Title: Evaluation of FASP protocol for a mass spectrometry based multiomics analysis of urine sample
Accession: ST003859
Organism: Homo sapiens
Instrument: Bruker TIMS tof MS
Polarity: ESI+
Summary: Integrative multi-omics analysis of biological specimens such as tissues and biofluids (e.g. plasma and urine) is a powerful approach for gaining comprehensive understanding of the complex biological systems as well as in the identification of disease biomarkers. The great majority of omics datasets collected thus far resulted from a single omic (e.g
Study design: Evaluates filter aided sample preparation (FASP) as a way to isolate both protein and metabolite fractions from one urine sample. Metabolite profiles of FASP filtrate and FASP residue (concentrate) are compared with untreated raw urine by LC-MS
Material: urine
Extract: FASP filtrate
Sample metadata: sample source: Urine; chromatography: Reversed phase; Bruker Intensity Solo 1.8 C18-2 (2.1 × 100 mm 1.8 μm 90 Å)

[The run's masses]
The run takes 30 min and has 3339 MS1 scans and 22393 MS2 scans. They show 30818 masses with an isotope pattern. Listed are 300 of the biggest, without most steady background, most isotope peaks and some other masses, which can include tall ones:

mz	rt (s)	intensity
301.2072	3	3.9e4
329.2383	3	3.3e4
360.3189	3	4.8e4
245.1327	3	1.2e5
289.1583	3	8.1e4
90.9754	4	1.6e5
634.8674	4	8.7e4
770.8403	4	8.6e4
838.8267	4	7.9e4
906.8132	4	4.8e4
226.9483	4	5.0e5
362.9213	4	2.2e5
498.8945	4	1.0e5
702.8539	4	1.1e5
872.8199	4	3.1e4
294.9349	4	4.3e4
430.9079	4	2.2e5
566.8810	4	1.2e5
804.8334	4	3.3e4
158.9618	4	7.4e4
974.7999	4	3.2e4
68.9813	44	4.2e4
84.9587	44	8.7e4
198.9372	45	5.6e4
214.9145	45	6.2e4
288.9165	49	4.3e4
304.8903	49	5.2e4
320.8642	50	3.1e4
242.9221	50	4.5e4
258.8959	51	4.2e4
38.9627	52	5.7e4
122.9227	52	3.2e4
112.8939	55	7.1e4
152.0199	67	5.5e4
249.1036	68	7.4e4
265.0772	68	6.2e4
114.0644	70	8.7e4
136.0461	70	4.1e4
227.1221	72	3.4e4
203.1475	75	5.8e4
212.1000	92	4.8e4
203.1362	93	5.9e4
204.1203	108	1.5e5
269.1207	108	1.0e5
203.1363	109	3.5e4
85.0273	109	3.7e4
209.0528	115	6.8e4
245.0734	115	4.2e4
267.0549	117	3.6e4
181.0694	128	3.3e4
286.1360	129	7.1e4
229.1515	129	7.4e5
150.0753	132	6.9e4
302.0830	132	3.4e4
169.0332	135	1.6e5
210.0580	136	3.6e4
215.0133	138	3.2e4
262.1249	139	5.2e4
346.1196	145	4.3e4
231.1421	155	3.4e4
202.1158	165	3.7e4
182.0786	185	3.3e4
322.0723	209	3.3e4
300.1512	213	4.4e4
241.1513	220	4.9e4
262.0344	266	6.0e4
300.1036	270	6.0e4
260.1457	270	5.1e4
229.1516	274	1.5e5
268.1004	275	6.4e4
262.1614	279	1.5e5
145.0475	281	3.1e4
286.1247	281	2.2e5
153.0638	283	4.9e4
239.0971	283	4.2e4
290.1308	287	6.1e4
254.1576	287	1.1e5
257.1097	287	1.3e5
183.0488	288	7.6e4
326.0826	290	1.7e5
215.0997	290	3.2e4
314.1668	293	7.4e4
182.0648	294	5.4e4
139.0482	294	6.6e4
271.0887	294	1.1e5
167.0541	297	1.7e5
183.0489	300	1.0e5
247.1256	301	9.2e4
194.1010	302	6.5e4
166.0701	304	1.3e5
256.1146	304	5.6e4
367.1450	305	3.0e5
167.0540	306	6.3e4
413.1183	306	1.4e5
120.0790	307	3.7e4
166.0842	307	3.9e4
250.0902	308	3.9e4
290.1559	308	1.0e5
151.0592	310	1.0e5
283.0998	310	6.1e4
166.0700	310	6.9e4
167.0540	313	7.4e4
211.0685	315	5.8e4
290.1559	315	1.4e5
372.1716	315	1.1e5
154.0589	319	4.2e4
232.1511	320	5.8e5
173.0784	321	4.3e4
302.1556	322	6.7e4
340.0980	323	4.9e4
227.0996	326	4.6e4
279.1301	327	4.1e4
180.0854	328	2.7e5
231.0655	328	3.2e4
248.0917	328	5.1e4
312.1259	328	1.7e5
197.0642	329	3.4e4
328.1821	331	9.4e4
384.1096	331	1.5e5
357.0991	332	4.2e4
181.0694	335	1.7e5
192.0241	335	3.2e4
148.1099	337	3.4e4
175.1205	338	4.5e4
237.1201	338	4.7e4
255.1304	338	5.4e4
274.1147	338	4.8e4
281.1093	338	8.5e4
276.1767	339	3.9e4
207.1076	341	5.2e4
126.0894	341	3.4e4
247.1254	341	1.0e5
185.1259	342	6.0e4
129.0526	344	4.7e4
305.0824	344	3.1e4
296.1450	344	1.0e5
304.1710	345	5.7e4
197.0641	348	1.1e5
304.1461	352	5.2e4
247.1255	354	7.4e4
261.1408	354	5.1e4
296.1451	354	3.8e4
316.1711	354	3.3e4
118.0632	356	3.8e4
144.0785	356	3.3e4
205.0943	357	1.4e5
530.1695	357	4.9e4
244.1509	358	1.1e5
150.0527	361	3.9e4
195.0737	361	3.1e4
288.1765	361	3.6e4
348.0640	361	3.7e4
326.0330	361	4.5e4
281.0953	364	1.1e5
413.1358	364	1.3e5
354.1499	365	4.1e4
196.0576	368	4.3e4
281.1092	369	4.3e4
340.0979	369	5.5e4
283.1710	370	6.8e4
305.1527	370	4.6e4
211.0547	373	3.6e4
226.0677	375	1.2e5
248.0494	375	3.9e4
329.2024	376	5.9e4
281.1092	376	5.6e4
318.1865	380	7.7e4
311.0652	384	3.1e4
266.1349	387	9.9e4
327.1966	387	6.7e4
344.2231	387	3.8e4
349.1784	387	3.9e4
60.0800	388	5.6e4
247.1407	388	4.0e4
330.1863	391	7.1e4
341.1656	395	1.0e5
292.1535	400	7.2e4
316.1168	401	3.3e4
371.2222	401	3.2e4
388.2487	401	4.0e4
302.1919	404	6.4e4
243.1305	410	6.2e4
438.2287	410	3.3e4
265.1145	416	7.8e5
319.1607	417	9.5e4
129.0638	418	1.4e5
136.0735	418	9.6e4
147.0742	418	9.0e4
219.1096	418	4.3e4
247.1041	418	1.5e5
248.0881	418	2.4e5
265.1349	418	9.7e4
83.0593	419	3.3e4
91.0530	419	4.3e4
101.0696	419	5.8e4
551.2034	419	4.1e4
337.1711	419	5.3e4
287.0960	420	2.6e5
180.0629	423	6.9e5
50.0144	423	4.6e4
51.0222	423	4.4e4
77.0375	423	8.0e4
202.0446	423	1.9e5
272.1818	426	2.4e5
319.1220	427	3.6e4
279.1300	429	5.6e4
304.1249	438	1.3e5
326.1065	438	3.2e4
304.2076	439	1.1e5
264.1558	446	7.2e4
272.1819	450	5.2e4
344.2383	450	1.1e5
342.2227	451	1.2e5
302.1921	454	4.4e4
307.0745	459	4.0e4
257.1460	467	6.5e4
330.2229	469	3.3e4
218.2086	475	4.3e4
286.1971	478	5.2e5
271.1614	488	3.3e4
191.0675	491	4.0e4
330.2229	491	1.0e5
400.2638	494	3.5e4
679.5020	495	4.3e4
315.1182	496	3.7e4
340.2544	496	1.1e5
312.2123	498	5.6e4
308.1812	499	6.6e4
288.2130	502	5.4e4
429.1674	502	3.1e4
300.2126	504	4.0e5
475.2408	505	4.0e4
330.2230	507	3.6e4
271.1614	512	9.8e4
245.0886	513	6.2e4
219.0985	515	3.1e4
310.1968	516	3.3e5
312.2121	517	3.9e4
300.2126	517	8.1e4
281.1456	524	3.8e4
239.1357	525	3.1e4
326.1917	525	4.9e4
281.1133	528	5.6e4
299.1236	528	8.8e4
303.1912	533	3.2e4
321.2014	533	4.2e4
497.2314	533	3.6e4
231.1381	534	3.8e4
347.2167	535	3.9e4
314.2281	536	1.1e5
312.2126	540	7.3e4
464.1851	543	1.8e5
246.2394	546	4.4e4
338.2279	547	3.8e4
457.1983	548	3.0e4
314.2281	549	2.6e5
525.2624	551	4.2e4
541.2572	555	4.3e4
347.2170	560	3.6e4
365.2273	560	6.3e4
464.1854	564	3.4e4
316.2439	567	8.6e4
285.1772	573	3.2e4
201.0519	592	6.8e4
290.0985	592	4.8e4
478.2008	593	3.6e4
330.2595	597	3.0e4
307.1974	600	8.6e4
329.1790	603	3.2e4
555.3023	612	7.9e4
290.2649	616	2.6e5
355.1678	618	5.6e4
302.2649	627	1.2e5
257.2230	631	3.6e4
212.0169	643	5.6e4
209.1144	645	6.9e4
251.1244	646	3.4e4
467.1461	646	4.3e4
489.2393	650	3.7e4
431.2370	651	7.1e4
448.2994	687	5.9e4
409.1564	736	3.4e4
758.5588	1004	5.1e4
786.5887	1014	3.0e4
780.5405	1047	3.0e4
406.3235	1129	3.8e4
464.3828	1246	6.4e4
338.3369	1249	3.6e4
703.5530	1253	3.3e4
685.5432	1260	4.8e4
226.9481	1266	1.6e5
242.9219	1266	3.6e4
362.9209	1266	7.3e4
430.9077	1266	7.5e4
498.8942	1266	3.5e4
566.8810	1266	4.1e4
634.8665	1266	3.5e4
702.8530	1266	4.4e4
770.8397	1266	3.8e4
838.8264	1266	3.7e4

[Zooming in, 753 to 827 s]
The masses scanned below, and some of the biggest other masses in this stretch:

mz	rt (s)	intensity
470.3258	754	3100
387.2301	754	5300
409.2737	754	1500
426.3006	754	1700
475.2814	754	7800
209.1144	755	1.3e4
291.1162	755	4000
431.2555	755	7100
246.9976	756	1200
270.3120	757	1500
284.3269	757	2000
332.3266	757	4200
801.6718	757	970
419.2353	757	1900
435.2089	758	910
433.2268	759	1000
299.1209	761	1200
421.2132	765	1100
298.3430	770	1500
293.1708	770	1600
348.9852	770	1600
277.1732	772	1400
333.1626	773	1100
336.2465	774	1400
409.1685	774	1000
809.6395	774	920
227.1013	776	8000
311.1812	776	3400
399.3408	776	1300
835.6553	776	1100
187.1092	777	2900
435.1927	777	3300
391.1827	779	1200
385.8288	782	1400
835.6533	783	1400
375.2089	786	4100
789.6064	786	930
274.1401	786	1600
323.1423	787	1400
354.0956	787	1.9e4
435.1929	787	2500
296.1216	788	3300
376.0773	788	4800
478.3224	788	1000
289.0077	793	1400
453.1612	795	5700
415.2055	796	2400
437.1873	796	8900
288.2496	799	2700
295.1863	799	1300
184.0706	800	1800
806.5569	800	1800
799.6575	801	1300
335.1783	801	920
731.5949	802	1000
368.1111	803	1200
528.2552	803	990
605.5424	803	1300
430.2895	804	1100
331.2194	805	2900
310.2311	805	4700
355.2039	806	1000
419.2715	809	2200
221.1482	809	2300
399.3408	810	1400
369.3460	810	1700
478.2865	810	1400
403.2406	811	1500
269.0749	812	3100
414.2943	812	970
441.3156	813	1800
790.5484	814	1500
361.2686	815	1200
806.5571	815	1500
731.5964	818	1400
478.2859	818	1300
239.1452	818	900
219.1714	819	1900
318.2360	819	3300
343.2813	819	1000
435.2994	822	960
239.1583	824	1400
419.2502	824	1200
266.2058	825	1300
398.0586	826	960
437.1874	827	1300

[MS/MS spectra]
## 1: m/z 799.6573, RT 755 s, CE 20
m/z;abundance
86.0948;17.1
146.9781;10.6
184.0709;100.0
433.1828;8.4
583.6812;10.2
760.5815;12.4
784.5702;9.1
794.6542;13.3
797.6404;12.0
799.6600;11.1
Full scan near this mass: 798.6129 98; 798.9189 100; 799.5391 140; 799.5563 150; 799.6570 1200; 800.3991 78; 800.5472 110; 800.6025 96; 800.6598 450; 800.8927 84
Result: Ion formula probably C46H92N2O6P+.
Assigned peaks:
86.0948: C5H12N+
184.0709: C5H15NO4P+
799.6600: C46H92N2O6P+ precursor

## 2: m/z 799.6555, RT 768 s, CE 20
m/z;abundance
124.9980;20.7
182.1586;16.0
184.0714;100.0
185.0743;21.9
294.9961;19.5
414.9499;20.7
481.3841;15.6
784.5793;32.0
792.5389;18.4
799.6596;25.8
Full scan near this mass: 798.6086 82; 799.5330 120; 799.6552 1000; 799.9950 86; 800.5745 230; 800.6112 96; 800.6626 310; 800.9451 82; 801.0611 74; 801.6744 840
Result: Ion formula probably C46H92N2O6P+. This scan alone may not settle the call.

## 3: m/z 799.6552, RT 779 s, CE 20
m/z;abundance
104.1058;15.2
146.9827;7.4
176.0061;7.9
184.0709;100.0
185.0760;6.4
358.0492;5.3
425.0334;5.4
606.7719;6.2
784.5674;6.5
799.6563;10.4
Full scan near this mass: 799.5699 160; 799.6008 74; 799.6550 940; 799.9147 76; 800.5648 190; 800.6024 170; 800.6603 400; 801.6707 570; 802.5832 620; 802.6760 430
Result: Likely the lipid SM 41:2;O2 (C46H91N2O6P, [M+H]+). This scan alone may not settle the call.
Assigned peaks:
104.1058: C5H14NO+
146.9827: C4H4O4P+
184.0709: C5H15NO4P+
799.6563: C46H92N2O6P+ precursor

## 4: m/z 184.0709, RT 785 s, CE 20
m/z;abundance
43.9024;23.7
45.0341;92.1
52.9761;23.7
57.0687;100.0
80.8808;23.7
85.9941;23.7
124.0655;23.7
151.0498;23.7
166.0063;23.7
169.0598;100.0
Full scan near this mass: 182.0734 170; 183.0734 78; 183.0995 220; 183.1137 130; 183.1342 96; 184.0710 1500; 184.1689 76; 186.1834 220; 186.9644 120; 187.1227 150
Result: By mass alone: 57.0687 C4H9+, 45.0341 C2H5O+. Tentative formulas, best first: C7H10N3O3+ 0.19; C5H15NO4P+ 0.16. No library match.

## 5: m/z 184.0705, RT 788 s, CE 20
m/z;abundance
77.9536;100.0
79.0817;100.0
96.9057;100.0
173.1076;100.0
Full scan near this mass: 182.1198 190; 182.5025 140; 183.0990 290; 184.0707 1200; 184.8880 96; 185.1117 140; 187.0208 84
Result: Ion formula probably C5H15NO4P+. Possibly formed in the source. Much of the strong signal is not assigned to this ion.

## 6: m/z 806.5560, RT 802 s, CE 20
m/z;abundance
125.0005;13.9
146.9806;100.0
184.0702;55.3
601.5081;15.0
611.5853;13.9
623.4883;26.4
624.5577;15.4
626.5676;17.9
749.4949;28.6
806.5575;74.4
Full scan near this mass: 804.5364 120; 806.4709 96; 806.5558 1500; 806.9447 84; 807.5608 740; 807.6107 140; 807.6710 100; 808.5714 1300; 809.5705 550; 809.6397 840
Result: The ion is C46H81NO8P+. Likely class: Glycerophospholipids. This scan alone may not settle the call.
Assigned peaks:
125.0005: C2H6O4P+
806.5575: C46H81NO8P+ precursor

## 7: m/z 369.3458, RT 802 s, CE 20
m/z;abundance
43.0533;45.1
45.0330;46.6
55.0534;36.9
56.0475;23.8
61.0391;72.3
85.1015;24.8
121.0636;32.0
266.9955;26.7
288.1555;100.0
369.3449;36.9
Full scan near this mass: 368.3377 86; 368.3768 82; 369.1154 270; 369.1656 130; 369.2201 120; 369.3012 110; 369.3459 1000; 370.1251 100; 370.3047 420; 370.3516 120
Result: By mass alone: 85.1015 C6H13+, 56.0475 C3H6N+, 55.0534 C4H7+, 45.0330 C2H5O+, 43.0533 C3H7+. No formula scored well. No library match.

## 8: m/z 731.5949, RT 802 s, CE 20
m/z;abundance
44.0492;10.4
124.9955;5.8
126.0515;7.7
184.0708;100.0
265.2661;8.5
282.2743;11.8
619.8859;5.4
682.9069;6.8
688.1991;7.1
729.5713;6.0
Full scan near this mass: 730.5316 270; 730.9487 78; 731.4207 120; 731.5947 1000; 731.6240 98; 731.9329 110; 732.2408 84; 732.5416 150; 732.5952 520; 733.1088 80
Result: The ion is C41H84N2O6P+. This scan alone may not settle the call. The spectrum may be mixed.
Assigned peaks:
44.0492: C2H6N+
184.0708: C5H15NO4P+

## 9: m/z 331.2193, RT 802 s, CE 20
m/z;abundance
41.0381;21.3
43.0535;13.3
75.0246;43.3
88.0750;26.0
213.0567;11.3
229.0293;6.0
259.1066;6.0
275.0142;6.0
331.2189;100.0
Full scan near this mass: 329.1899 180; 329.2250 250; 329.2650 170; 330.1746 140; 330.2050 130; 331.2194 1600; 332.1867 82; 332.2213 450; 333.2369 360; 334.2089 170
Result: By mass alone: 88.0750 C4H10NO+, 43.0535 C3H7+, 41.0381 C3H5+. No formula scored well. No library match.

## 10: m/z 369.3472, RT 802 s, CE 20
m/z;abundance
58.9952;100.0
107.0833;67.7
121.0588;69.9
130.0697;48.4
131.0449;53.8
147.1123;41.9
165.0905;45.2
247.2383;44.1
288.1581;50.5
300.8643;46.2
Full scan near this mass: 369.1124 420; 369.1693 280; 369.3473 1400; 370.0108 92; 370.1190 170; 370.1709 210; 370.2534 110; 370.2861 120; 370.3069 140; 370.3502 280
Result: No formula scored well. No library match.

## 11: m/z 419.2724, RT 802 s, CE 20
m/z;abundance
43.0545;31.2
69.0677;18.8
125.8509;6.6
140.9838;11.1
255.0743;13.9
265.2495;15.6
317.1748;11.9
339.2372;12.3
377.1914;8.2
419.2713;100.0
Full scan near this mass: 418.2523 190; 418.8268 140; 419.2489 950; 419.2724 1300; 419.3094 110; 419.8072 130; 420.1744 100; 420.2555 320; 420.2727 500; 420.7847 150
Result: By mass alone: 69.0677 C5H9+, 43.0545 C3H7+. No formula scored well. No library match. The spectrum may be mixed.

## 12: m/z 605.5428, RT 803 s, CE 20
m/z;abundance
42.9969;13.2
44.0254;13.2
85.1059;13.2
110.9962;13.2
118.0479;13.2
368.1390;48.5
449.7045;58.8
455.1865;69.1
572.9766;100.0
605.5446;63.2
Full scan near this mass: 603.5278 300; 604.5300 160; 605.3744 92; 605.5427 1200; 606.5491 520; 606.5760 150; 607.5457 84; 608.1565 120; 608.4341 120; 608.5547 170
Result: The ion is C39H73O4+. This scan alone may not settle the call. Much of the strong signal is not assigned to this ion.

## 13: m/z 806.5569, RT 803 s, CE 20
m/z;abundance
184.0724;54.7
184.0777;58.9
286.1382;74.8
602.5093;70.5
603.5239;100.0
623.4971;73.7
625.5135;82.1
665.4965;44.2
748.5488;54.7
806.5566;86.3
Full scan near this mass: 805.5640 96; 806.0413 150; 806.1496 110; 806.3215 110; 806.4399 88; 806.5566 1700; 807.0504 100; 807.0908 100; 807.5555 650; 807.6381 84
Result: Tentatively the lipid PC 38:6 (C46H80NO8P, [M+H]+). This scan alone may not settle the call.
Assigned peaks:
184.0724: C5H15NO4P+
286.1382: C10H25NO6P+

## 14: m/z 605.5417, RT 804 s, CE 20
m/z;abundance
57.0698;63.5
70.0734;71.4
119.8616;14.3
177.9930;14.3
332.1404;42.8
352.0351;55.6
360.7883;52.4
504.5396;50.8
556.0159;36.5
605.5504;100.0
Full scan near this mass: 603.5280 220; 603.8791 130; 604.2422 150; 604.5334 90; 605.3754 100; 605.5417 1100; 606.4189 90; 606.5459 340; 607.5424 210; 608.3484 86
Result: The ion is C39H73O4+. This scan alone may not settle the call. Much of the strong signal is not assigned to this ion.

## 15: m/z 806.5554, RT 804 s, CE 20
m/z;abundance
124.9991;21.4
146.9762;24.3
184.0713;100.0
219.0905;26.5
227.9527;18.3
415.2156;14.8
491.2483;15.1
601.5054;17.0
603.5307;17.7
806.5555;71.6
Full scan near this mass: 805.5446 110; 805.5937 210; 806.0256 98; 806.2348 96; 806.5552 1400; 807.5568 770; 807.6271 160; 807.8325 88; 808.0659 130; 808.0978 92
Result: Tentatively the lipid PC 38:6 (C46H80NO8P, [M+H]+). This scan alone may not settle the call.
Assigned peaks:
124.9991: C2H6O4P+
184.0713: C5H15NO4P+
603.5307: C39H71O4+

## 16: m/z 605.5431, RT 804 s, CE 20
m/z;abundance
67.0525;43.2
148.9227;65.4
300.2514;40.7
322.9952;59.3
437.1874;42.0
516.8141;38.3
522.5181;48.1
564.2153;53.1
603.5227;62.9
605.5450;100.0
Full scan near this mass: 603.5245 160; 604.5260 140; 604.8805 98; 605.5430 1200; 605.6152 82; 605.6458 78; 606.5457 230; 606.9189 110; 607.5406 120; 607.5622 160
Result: The ion is C39H73O4+. This scan alone may not settle the call. Much of the strong signal is not assigned to this ion.

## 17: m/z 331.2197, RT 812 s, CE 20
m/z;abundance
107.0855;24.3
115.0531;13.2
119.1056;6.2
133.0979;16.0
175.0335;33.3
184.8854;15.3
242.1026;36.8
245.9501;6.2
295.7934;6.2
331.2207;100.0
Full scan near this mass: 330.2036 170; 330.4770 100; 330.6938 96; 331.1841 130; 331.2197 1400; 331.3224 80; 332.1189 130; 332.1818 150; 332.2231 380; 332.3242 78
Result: By mass alone: 119.1056 C6H15O2+, 107.0855 C8H11+. No formula scored well. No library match.

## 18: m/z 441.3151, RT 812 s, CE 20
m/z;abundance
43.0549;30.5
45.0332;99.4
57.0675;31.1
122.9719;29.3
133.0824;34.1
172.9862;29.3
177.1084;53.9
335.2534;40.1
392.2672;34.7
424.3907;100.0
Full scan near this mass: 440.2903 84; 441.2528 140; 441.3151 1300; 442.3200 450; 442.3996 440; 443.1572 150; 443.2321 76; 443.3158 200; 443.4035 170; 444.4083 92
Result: By mass alone: 45.0332 C2H5O+, 43.0549 C3H7+. No formula scored well. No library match.

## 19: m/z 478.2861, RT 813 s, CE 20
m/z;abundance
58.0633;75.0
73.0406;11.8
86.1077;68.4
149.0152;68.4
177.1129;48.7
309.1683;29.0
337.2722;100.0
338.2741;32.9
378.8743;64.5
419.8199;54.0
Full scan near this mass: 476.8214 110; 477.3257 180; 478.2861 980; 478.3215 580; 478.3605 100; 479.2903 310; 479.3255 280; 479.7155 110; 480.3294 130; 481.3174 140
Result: Mass differences fit C2H8NO4P to 337.2722. By mass alone: 73.0406 C2H5N2O+, 58.0633 C3H8N+. No formula scored well. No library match.

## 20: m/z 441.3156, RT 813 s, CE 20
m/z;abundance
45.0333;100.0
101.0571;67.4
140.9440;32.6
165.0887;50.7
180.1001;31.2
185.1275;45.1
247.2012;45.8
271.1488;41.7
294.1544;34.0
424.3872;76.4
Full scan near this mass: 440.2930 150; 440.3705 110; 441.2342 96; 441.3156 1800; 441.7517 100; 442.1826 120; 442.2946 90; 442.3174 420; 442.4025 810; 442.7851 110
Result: By mass alone: 45.0333 C2H5O+. No formula scored well. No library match.

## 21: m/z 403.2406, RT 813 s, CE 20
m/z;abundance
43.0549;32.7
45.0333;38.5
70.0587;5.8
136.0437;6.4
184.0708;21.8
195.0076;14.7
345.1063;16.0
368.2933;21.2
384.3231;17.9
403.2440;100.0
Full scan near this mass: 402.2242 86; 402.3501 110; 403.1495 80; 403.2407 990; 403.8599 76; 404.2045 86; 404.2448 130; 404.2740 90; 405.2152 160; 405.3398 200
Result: By mass alone: 45.0333 C2H5O+, 43.0549 C3H7+. No formula scored well. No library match.

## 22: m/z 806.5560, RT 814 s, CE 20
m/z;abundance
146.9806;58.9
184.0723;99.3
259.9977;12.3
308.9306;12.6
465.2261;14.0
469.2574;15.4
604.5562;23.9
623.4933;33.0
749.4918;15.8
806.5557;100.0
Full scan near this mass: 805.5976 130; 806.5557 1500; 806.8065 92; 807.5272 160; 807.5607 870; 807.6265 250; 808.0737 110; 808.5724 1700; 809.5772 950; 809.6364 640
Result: Tentatively the lipid PC 38:6 (C46H80NO8P, [M+H]+). This scan alone may not settle the call.
Assigned peaks:
184.0723: C5H15NO4P+
806.5557: C46H81NO8P+ precursor

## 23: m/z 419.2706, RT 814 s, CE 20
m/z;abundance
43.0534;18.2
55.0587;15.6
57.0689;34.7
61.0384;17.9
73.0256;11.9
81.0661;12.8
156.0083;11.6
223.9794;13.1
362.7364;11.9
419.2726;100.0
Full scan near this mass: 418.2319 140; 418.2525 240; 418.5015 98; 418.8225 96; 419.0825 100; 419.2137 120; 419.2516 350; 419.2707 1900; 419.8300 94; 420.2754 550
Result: By mass alone: 57.0689 C4H9+, 43.0534 C3H7+. No formula scored well. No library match.

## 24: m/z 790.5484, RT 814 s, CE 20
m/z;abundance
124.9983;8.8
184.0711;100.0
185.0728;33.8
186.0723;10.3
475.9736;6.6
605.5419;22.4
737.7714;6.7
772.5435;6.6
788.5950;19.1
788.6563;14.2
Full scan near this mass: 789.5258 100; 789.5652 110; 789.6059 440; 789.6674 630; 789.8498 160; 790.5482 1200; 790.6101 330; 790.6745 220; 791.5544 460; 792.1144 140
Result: Tentatively the lipid PC 34:2;O2 (C42H80NO10P, [M+H]+). The spectrum may be mixed.
Assigned peaks:
124.9983: C2H6O4P+
184.0711: C5H15NO4P+
772.5435: C42H79NO9P+ (H2O lost)

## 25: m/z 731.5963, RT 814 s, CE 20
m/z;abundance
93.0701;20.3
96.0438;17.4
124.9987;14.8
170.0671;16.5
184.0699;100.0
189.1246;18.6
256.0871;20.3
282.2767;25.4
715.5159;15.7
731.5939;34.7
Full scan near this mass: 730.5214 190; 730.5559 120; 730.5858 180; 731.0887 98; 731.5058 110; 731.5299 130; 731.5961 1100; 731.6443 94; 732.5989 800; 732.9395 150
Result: The ion is C41H84N2O6P+. This scan alone may not settle the call.

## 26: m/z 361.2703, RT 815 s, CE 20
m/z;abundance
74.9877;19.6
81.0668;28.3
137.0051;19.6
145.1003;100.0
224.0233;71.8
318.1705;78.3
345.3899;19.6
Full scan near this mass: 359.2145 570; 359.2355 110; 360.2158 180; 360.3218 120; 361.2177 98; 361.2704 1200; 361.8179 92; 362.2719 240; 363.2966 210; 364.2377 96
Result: Tentatively Meteneprost, C=C1CC(O)C(C=CC(O)C(C)(C)CCCC)C1CC=CCCCC(=O)O (C23H38O4, [M+H-H2O]+).

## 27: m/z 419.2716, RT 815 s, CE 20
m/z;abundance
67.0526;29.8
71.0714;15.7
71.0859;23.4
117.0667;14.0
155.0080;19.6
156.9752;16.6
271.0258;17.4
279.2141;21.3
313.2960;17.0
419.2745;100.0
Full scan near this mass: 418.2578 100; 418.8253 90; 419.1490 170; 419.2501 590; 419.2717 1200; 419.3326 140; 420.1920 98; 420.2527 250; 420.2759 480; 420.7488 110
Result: By mass alone: 71.0859 C5H11+. No formula scored well. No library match. The spectrum may be mixed.

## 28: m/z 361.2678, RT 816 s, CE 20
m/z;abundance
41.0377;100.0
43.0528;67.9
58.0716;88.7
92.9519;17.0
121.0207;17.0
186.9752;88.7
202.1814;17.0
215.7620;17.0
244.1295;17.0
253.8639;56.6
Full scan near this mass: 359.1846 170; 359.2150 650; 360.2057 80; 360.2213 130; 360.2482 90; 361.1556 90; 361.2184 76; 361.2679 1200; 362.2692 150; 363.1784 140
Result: By mass alone: 43.0528 C3H7+, 41.0377 C3H5+. No formula scored well. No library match.

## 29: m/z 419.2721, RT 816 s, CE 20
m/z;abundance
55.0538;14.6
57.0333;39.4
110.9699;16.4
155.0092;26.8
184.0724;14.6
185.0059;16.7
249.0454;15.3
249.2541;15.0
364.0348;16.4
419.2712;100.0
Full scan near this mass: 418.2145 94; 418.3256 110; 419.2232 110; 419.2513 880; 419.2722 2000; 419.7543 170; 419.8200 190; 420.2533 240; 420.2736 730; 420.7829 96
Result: By mass alone: 57.0333 C3H5O+, 55.0538 C4H7+. No formula scored well. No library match.

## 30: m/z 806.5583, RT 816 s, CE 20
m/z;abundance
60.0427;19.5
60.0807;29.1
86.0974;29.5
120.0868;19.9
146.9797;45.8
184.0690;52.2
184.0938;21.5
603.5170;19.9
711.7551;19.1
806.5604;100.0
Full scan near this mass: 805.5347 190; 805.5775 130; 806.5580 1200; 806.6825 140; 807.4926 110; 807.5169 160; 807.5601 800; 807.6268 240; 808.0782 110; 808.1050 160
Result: The ion is C46H81NO8P+. This scan alone may not settle the call.

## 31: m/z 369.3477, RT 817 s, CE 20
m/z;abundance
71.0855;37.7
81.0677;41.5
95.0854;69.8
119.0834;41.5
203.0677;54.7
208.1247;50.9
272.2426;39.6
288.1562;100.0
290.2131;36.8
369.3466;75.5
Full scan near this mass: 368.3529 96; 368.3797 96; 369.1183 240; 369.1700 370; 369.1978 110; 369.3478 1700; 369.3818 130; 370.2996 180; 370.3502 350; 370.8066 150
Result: By mass alone: 71.0855 C5H11+. No formula scored well. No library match.

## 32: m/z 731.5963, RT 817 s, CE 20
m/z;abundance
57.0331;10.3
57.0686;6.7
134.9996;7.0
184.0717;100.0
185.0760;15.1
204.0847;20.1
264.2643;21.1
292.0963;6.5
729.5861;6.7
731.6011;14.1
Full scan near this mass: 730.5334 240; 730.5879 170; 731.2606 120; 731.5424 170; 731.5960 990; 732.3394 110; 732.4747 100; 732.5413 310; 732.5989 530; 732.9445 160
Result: Ion formula probably C41H84N2O6P+. Likely class: Sphingolipids.
Assigned peaks:
57.0331: C3H5O+
57.0686: C4H9+
184.0717: C5H15NO4P+
264.2643: C18H34N+
731.6011: C41H84N2O6P+ precursor

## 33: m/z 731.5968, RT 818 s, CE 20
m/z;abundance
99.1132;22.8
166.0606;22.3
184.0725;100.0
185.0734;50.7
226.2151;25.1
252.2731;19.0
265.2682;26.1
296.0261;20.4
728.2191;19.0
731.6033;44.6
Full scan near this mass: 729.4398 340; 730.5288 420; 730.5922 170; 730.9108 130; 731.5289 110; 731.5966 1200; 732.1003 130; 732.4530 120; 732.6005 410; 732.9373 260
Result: Ion formula probably C41H84N2O6P+.
Assigned peaks:
166.0606: C5H13NO3P+
184.0725: C5H15NO4P+
226.2151: C14H28NO+
731.6033: C41H84N2O6P+ precursor

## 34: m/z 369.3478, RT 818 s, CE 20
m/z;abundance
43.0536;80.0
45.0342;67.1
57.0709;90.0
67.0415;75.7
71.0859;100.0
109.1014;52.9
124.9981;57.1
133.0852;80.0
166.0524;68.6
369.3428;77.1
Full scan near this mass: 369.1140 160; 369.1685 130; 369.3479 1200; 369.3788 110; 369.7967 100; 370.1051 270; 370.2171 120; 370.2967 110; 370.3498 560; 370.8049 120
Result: By mass alone: 109.1014 C8H13+, 71.0859 C5H11+, 57.0709 C4H9+, 45.0342 C2H5O+, 43.0536 C3H7+. Tentative formulas, best first: C22H45N2O2+ 0.13. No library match. The spectrum may be mixed.

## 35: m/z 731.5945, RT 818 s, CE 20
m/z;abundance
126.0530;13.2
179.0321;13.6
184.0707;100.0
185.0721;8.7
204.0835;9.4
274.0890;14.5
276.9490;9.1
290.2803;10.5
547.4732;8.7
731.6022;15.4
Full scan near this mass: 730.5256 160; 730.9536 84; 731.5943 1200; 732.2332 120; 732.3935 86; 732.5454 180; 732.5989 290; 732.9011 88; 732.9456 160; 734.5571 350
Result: Ion formula probably C41H84N2O6P+.
Assigned peaks:
126.0530: C6H8NO2+
184.0707: C5H15NO4P+
290.2803: C20H36N+
731.6022: C41H84N2O6P+ precursor

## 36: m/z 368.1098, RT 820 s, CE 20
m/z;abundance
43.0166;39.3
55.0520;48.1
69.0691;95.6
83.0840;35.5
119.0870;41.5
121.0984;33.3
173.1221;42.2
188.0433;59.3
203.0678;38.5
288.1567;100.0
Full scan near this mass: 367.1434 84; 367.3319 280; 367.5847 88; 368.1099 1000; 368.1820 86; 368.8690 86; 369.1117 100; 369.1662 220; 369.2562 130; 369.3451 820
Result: Mass differences fit SO3 to 288.1567. By mass alone: 83.0840 C6H11+, 69.0691 C5H9+, 43.0166 C2H3O+. Tentative formulas, best first: C12H22N3O8S+ 0.22. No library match.

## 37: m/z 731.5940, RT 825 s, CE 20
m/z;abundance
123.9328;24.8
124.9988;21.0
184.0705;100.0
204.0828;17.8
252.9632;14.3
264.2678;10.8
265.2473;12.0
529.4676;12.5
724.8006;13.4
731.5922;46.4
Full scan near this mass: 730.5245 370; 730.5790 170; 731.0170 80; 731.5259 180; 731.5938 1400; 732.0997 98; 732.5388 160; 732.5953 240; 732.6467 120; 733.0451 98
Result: Ion formula probably C41H84N2O6P+. This scan alone may not settle the call.
Assigned peaks:
184.0705: C5H15NO4P+
264.2678: C18H34N+

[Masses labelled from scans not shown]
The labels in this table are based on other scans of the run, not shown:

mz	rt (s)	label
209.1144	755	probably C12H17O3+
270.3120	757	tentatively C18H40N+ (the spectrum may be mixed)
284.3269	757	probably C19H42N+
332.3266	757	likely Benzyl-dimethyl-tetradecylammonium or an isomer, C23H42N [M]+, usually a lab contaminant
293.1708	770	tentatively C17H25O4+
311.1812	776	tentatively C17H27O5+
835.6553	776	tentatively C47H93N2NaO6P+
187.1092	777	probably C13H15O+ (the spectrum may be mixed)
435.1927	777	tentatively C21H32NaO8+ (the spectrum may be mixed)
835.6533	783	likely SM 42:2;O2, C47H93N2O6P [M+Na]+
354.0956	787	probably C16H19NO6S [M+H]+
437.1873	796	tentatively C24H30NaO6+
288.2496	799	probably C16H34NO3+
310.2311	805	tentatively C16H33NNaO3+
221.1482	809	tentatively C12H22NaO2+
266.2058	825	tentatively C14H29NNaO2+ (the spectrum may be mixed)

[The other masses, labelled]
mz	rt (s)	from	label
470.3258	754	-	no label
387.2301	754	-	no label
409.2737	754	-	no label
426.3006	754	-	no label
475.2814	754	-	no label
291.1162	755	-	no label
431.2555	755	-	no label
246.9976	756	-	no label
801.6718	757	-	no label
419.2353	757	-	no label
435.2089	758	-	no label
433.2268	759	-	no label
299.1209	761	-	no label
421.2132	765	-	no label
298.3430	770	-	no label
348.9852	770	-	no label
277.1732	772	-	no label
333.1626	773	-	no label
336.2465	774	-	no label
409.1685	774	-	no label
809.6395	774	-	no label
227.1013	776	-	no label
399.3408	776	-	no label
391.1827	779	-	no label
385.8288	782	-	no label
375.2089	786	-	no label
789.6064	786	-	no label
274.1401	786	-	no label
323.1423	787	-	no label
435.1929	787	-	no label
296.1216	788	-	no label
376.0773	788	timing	probably [M+Na]+ of the molecule that gives 354.0956 (C16H19NO6S)
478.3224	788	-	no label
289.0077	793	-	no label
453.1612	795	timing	probably [M+K]+ of the molecule that gives 437.1873 (tentatively C24H30O6)
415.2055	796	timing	probably [M+H]+ of the molecule that gives 437.1873 (tentatively C24H30O6)
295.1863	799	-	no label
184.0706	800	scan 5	tentatively C5H15NO4P+ (the spectrum may be mixed)
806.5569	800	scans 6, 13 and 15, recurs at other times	tentatively PC 38:6, C46H80NO8P [M+H]+ (perhaps background, or a peak's tail)
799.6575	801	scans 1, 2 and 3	likely SM 41:2;O2, C46H91N2O6P [M+H]+
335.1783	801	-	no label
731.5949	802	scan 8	probably C41H84N2O6P+ (the spectrum may be mixed)
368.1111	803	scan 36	no label
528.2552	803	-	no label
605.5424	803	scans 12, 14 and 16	probably C39H73O4+ (the spectrum may be mixed)
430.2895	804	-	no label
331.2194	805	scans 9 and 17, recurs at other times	no label (perhaps background, or a peak's tail)
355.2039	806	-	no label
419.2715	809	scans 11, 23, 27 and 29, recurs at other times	no label (perhaps background, or a peak's tail)
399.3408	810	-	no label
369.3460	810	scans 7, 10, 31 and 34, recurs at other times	no label (perhaps background, or a peak's tail)
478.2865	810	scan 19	no label
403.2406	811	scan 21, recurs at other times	no label (perhaps background, or a peak's tail)
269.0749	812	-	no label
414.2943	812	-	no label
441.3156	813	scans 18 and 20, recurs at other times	no label (perhaps background, or a peak's tail)
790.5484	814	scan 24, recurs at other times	tentatively PC 34:2;O2, C42H80NO10P [M+H]+ (the spectrum may be mixed) (perhaps background, or a peak's tail)
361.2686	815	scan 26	tentatively Meteneprost, C23H38O4 [M+H-H2O]+
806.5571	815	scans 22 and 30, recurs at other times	tentatively PC 38:6, C46H80NO8P [M+H]+ (perhaps background, or a peak's tail)
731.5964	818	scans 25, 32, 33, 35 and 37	probably C41H84N2O6P+
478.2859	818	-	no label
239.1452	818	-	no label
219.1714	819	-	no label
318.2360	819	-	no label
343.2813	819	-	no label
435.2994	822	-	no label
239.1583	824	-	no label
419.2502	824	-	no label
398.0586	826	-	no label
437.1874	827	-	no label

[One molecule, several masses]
- At 787 s, 2 masses probably come from one molecule, C16H19NO6S: 354.0956 [M+H]+ and 376.0773 [M+Na]+.
- At 796 s, 3 masses probably come from one molecule, C24H30O6: 437.1873 [M+Na]+, 415.2055 [M+H]+ and 453.1612 [M+K]+.